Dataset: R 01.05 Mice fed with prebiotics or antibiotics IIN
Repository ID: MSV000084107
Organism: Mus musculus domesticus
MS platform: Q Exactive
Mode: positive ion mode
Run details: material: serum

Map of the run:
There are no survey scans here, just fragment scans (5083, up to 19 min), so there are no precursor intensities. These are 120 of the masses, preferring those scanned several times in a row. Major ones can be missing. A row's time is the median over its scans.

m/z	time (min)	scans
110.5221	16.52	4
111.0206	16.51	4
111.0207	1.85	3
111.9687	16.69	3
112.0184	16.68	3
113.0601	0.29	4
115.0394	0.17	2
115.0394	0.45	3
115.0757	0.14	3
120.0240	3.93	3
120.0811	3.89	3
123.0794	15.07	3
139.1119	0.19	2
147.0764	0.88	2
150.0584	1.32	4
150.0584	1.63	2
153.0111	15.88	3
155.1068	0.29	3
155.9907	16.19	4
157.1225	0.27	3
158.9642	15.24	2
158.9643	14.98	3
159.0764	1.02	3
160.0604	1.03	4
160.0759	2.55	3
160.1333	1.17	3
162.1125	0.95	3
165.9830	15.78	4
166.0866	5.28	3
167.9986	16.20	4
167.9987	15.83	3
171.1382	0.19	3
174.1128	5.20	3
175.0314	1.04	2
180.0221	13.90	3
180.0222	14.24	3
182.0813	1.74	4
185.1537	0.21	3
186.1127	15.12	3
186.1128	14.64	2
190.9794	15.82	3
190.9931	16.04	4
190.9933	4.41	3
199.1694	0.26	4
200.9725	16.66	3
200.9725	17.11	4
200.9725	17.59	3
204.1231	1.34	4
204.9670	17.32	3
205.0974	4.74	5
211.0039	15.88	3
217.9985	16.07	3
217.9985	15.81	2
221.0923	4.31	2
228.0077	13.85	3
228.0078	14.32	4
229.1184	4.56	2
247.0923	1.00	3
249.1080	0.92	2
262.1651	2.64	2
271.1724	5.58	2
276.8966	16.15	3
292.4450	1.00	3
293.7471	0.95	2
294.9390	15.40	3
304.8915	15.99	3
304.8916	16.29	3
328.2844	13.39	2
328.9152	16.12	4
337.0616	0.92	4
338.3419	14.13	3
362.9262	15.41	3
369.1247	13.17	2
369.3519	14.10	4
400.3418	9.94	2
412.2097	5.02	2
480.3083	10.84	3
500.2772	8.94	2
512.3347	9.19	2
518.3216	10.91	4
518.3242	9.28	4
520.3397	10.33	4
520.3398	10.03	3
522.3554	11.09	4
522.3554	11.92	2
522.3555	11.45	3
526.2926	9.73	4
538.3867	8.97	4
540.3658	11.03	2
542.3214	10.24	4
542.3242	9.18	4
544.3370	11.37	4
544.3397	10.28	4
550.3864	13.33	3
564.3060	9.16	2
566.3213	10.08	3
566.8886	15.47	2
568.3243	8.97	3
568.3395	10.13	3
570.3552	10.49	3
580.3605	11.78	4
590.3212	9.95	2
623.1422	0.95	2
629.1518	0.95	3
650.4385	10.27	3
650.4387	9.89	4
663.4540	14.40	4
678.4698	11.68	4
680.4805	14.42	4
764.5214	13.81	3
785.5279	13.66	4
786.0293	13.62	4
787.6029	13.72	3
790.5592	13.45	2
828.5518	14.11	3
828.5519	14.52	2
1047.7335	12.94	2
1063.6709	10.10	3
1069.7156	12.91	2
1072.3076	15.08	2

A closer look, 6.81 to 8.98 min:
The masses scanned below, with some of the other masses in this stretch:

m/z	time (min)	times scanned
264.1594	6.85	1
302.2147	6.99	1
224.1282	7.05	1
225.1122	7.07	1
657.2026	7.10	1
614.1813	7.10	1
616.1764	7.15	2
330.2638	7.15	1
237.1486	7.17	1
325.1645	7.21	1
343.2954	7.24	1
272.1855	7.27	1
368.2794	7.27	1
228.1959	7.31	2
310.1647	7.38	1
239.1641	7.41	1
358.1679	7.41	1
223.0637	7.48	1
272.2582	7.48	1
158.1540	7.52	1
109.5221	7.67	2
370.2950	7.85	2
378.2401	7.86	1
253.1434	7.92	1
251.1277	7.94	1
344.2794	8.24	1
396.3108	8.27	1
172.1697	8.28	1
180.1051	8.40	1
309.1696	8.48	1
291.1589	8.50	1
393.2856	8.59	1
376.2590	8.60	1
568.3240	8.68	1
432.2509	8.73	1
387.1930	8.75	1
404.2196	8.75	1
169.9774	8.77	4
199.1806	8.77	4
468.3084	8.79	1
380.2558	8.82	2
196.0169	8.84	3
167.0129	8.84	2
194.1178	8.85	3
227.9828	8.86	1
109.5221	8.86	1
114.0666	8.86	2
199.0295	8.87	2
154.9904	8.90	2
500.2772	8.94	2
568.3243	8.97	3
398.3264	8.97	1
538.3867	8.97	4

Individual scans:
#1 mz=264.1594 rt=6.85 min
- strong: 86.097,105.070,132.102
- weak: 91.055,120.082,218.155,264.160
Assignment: Ion C15H22NO3+, likely [M+H]+ of C15H21NO3; structure open. Estimated probability 0.99. Likely class: Carboxylic acids and derivatives.
Annotated peaks:
  86.097: C5H12N+
  91.055: C7H7+
  105.070: C8H9+
  120.082: C8H10N+
  132.102: C6H14NO2+
  218.155: C14H20NO+
  264.160: precursor

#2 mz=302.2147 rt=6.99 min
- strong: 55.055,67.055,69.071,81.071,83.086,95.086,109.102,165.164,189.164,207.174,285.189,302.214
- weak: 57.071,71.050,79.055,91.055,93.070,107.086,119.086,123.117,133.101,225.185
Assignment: Tentative composition C16H32NO2S+. Estimated probability 0.81.
Annotated peaks:
  55.055: C4H7+
  57.071: C4H9+
  67.055: C5H7+
  69.071: C5H9+
  71.050: C4H7O+
  79.055: C6H7+
  81.071: C6H9+
  83.086: C6H11+
  91.055: C7H7+
  93.070: C7H9+
  95.086: C7H11+
  107.086: C8H11+
  109.102: C8H13+
  119.086: C9H11+
  123.117: C9H15+
  133.101: C10H13+
  165.164: C12H21+
  189.164: C14H21+
  207.174: C14H23O+
  225.185: C14H25O2+
  285.189: C16H29O2S+
  302.214: precursor

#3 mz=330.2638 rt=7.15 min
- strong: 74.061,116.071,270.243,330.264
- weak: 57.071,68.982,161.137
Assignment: Ion C18H36NO4+, likely [M+H]+ of C18H35NO4; structure open. Estimated probability 0.82.
Annotated peaks:
  57.071: C4H9+
  74.061: C3H8NO+
  116.071: C5H10NO2+
  270.243: C16H32NO2+
  330.264: precursor
Ranked candidates for C18H35NO4 [M+H]+:
  3-[2-carboxyethyl(dodecyl)amino]propanoic acid, CCCCCCCCCCCCN(CCC(=O)O)CCC(=O)O 0.20
  CCCCCCCCCCCCNC(C(=O)O)C(C)OC(C)=O 0.13
  other 0.67

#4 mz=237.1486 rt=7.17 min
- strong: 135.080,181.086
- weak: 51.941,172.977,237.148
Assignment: Ion formula C14H21O3+; adduct and structure open. Estimated probability 1.00.
Annotated peaks:
  135.080: C9H11O+
  181.086: C10H13O3+
  237.148: precursor

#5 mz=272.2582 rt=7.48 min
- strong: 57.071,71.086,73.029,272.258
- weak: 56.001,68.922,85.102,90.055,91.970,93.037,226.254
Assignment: Ion formula C16H34NO2+; adduct and structure open. Estimated probability 0.99.
Annotated peaks:
  57.071: C4H9+
  71.086: C5H11+
  73.029: C3H5O2+
  85.102: C6H13+
  90.055: C3H8NO2+
  226.254: C15H32N+
  272.258: precursor

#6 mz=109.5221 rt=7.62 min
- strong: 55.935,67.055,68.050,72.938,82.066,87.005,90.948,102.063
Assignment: Likely inorganic or metal-containing ion. A better scan would help confirm this. Estimated probability 0.78.

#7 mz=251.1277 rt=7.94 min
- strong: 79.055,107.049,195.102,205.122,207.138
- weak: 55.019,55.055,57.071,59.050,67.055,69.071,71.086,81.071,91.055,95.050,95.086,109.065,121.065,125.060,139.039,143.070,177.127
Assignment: Ion formula C14H19O4+; adduct and structure open. Estimated probability 0.99.
Annotated peaks:
  55.019: C3H3O+
  55.055: C4H7+
  57.071: C4H9+
  59.050: C3H7O+
  67.055: C5H7+
  69.071: C5H9+
  71.086: C5H11+
  79.055: C6H7+
  81.071: C6H9+
  91.055: C7H7+
  95.050: C6H7O+
  95.086: C7H11+
  107.049: C7H7O+
  109.065: C7H9O+
  121.065: C8H9O+
  125.060: C7H9O2+
  139.039: C7H7O3+
  143.070: C7H11O3+
  177.127: C12H17O+
  195.102: C11H15O3+
  205.122: C13H17O2+
  207.138: C13H19O2+

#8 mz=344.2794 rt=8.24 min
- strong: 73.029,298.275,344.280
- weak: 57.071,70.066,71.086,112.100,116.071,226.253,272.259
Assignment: Tentative composition C19H38NO4+. Estimated probability 0.74.
Annotated peaks:
  57.071: C4H9+
  70.066: C4H8N+
  71.086: C5H11+
  73.029: C3H5O2+
  116.071: C5H10NO2+
  226.253: C15H32N+
  272.259: C16H34NO2+
  298.275: C18H36NO2+
  344.280: precursor

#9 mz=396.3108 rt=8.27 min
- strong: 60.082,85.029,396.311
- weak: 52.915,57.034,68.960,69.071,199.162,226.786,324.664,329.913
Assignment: Ion formula C23H42NO4+; adduct and structure open. Estimated probability 1.00. Likely class: Fatty Acyls.
Annotated peaks:
  57.034: C3H5O+
  60.082: C3H10N+
  69.071: C5H9+
  85.029: C4H5O2+
  396.311: precursor

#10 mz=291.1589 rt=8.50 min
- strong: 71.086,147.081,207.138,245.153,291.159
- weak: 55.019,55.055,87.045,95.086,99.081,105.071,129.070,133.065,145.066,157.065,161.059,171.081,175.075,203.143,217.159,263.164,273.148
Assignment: Ion formula C17H23O4+; adduct and structure open. Estimated probability 0.98.
Annotated peaks:
  55.019: C3H3O+
  55.055: C4H7+
  71.086: C5H11+
  87.045: C4H7O2+
  95.086: C7H11+
  99.081: C6H11O+
  105.071: C8H9+
  129.070: C10H9+
  133.065: C9H9O+
  145.066: C10H9O+
  147.081: C10H11O+
  157.065: C11H9O+
  171.081: C12H11O+
  175.075: C11H11O2+
  203.143: C14H19O+
  207.138: C13H19O2+
  217.159: C15H21O+
  263.164: C16H23O3+
  291.159: precursor

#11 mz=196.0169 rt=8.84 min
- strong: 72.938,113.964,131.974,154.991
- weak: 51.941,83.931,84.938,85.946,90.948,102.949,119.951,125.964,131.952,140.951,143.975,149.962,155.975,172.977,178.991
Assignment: Likely inorganic or metal-containing ion. Estimated probability 0.80.

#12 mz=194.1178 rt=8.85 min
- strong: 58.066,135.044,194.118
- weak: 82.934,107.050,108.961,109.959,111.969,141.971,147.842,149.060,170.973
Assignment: Tentatively (4-carboxyphenyl)methyl-trimethylazanium, C[N+](C)(C)Cc1ccc(C(=O)O)cc1 (C11H16NO2, [M]+). Estimated probability 0.56.
Annotated peaks:
  58.066: C3H8N+
  107.050: C7H7O+
  135.044: C8H7O2+
  149.060: C9H9O2+
  194.118: precursor
Ranked candidates for C11H16NO2 [M]+:
  (4-carboxyphenyl)methyl-trimethylazanium, C[N+](C)(C)Cc1ccc(C(=O)O)cc1 0.56
  (3-carboxyphenyl)methyl-trimethylazanium, C[N+](C)(C)Cc1cccc(C(=O)O)c1 0.06
  other 0.38

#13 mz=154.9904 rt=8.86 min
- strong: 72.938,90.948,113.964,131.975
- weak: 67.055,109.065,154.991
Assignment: Likely inorganic or metal-containing ion. Estimated probability 0.80.

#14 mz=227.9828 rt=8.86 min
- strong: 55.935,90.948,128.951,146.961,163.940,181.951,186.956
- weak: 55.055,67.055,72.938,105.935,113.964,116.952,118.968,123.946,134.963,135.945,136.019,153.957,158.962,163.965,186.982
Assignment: Likely inorganic or metal-containing ion. Estimated probability 0.80.

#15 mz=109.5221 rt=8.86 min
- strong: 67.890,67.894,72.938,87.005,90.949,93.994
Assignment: Likely inorganic or metal-containing ion. Estimated probability 0.80.

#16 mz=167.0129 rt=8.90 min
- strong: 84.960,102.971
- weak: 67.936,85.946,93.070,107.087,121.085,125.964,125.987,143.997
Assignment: Likely inorganic or metal-containing ion. Estimated probability 0.80.

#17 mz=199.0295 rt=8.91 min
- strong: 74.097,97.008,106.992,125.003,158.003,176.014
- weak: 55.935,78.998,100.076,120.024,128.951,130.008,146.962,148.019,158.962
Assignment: Unknown.

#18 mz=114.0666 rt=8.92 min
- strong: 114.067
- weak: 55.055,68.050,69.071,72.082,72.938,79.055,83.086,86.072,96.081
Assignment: Ion formula C4H8N3O+; adduct and structure open.

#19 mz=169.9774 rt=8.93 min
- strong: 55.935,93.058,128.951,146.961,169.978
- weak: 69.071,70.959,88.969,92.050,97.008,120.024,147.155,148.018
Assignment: Likely inorganic or metal-containing ion. Estimated probability 0.80.

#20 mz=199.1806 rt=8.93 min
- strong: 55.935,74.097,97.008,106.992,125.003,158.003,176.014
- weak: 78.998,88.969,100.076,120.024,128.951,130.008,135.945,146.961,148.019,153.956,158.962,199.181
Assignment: Tentative composition C11H23N2O+. A better scan would help confirm this. Some main peaks are unassigned, so the spectrum may be mixed.

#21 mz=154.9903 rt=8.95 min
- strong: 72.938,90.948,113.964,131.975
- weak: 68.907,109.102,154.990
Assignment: Likely inorganic or metal-containing ion. Estimated probability 0.80.

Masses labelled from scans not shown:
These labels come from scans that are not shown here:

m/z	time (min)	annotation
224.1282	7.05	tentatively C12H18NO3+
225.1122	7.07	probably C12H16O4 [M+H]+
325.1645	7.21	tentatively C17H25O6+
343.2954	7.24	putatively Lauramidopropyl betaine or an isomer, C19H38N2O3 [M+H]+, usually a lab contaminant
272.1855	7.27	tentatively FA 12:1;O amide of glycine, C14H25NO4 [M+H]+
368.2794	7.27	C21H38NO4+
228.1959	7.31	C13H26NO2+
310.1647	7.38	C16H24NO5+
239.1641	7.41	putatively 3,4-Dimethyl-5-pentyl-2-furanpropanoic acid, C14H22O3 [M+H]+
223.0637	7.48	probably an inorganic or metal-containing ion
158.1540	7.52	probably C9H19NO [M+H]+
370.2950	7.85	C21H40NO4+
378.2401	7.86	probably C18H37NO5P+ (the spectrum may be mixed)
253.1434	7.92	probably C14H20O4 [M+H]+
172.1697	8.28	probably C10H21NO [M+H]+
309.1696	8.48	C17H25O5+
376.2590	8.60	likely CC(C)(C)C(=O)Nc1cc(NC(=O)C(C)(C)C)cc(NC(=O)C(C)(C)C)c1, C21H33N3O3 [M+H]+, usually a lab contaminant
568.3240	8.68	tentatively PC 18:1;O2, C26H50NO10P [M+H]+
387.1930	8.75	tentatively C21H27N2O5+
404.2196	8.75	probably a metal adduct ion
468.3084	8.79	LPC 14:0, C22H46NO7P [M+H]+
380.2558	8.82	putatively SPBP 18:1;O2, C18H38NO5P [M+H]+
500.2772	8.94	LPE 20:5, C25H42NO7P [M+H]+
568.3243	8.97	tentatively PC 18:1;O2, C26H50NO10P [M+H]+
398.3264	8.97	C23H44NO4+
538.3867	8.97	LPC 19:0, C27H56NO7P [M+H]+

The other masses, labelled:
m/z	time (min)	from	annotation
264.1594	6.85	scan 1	probably C15H21NO3 [M+H]+
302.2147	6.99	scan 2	tentatively C16H32NO2S+
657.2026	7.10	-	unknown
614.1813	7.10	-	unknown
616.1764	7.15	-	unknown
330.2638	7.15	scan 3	probably C18H35NO4 [M+H]+
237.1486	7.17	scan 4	C14H21O3+
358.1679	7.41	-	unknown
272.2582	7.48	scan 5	C16H34NO2+
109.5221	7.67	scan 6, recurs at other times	probably an inorganic or metal-containing ion (perhaps background, or a peak's tail)
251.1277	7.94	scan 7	C14H19O4+
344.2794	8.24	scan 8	tentatively C19H38NO4+
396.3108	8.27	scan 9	C23H42NO4+
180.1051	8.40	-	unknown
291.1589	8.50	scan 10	C17H23O4+
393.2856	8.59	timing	probably [M+NH4]+ of the molecule that gives 376.2590 (C21H33N3O3), usually a lab contaminant
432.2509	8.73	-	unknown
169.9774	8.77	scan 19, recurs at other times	probably an inorganic or metal-containing ion (perhaps background, or a peak's tail)
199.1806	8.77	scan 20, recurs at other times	tentatively C11H23N2O+ (the spectrum may be mixed) (perhaps background, or a peak's tail)
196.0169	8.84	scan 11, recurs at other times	probably an inorganic or metal-containing ion (perhaps background, or a peak's tail)
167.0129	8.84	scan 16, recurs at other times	probably an inorganic or metal-containing ion (perhaps background, or a peak's tail)
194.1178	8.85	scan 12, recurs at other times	tentatively (4-carboxyphenyl)methyl-trimethylazanium, C11H16NO2 [M]+, usually a lab contaminant (perhaps background, or a peak's tail)
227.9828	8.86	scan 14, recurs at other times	probably an inorganic or metal-containing ion (perhaps background, or a peak's tail)
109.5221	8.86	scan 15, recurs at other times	probably an inorganic or metal-containing ion (perhaps background, or a peak's tail)
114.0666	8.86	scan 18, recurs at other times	probably C4H8N3O+ (perhaps background, or a peak's tail)
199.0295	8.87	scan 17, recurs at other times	unknown (perhaps background, or a peak's tail)
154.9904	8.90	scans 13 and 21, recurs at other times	probably an inorganic or metal-containing ion (perhaps background, or a peak's tail)

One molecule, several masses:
- At 8.60 min, 2 masses probably come from one molecule, likely CC(C)(C)C(=O)Nc1cc(NC(=O)C(C)(C)C)cc(NC(=O)C(C)(C)C)c1 (C21H33N3O3), usually a lab contaminant: 376.2590 [M+H]+ and 393.2856 [M+NH4]+.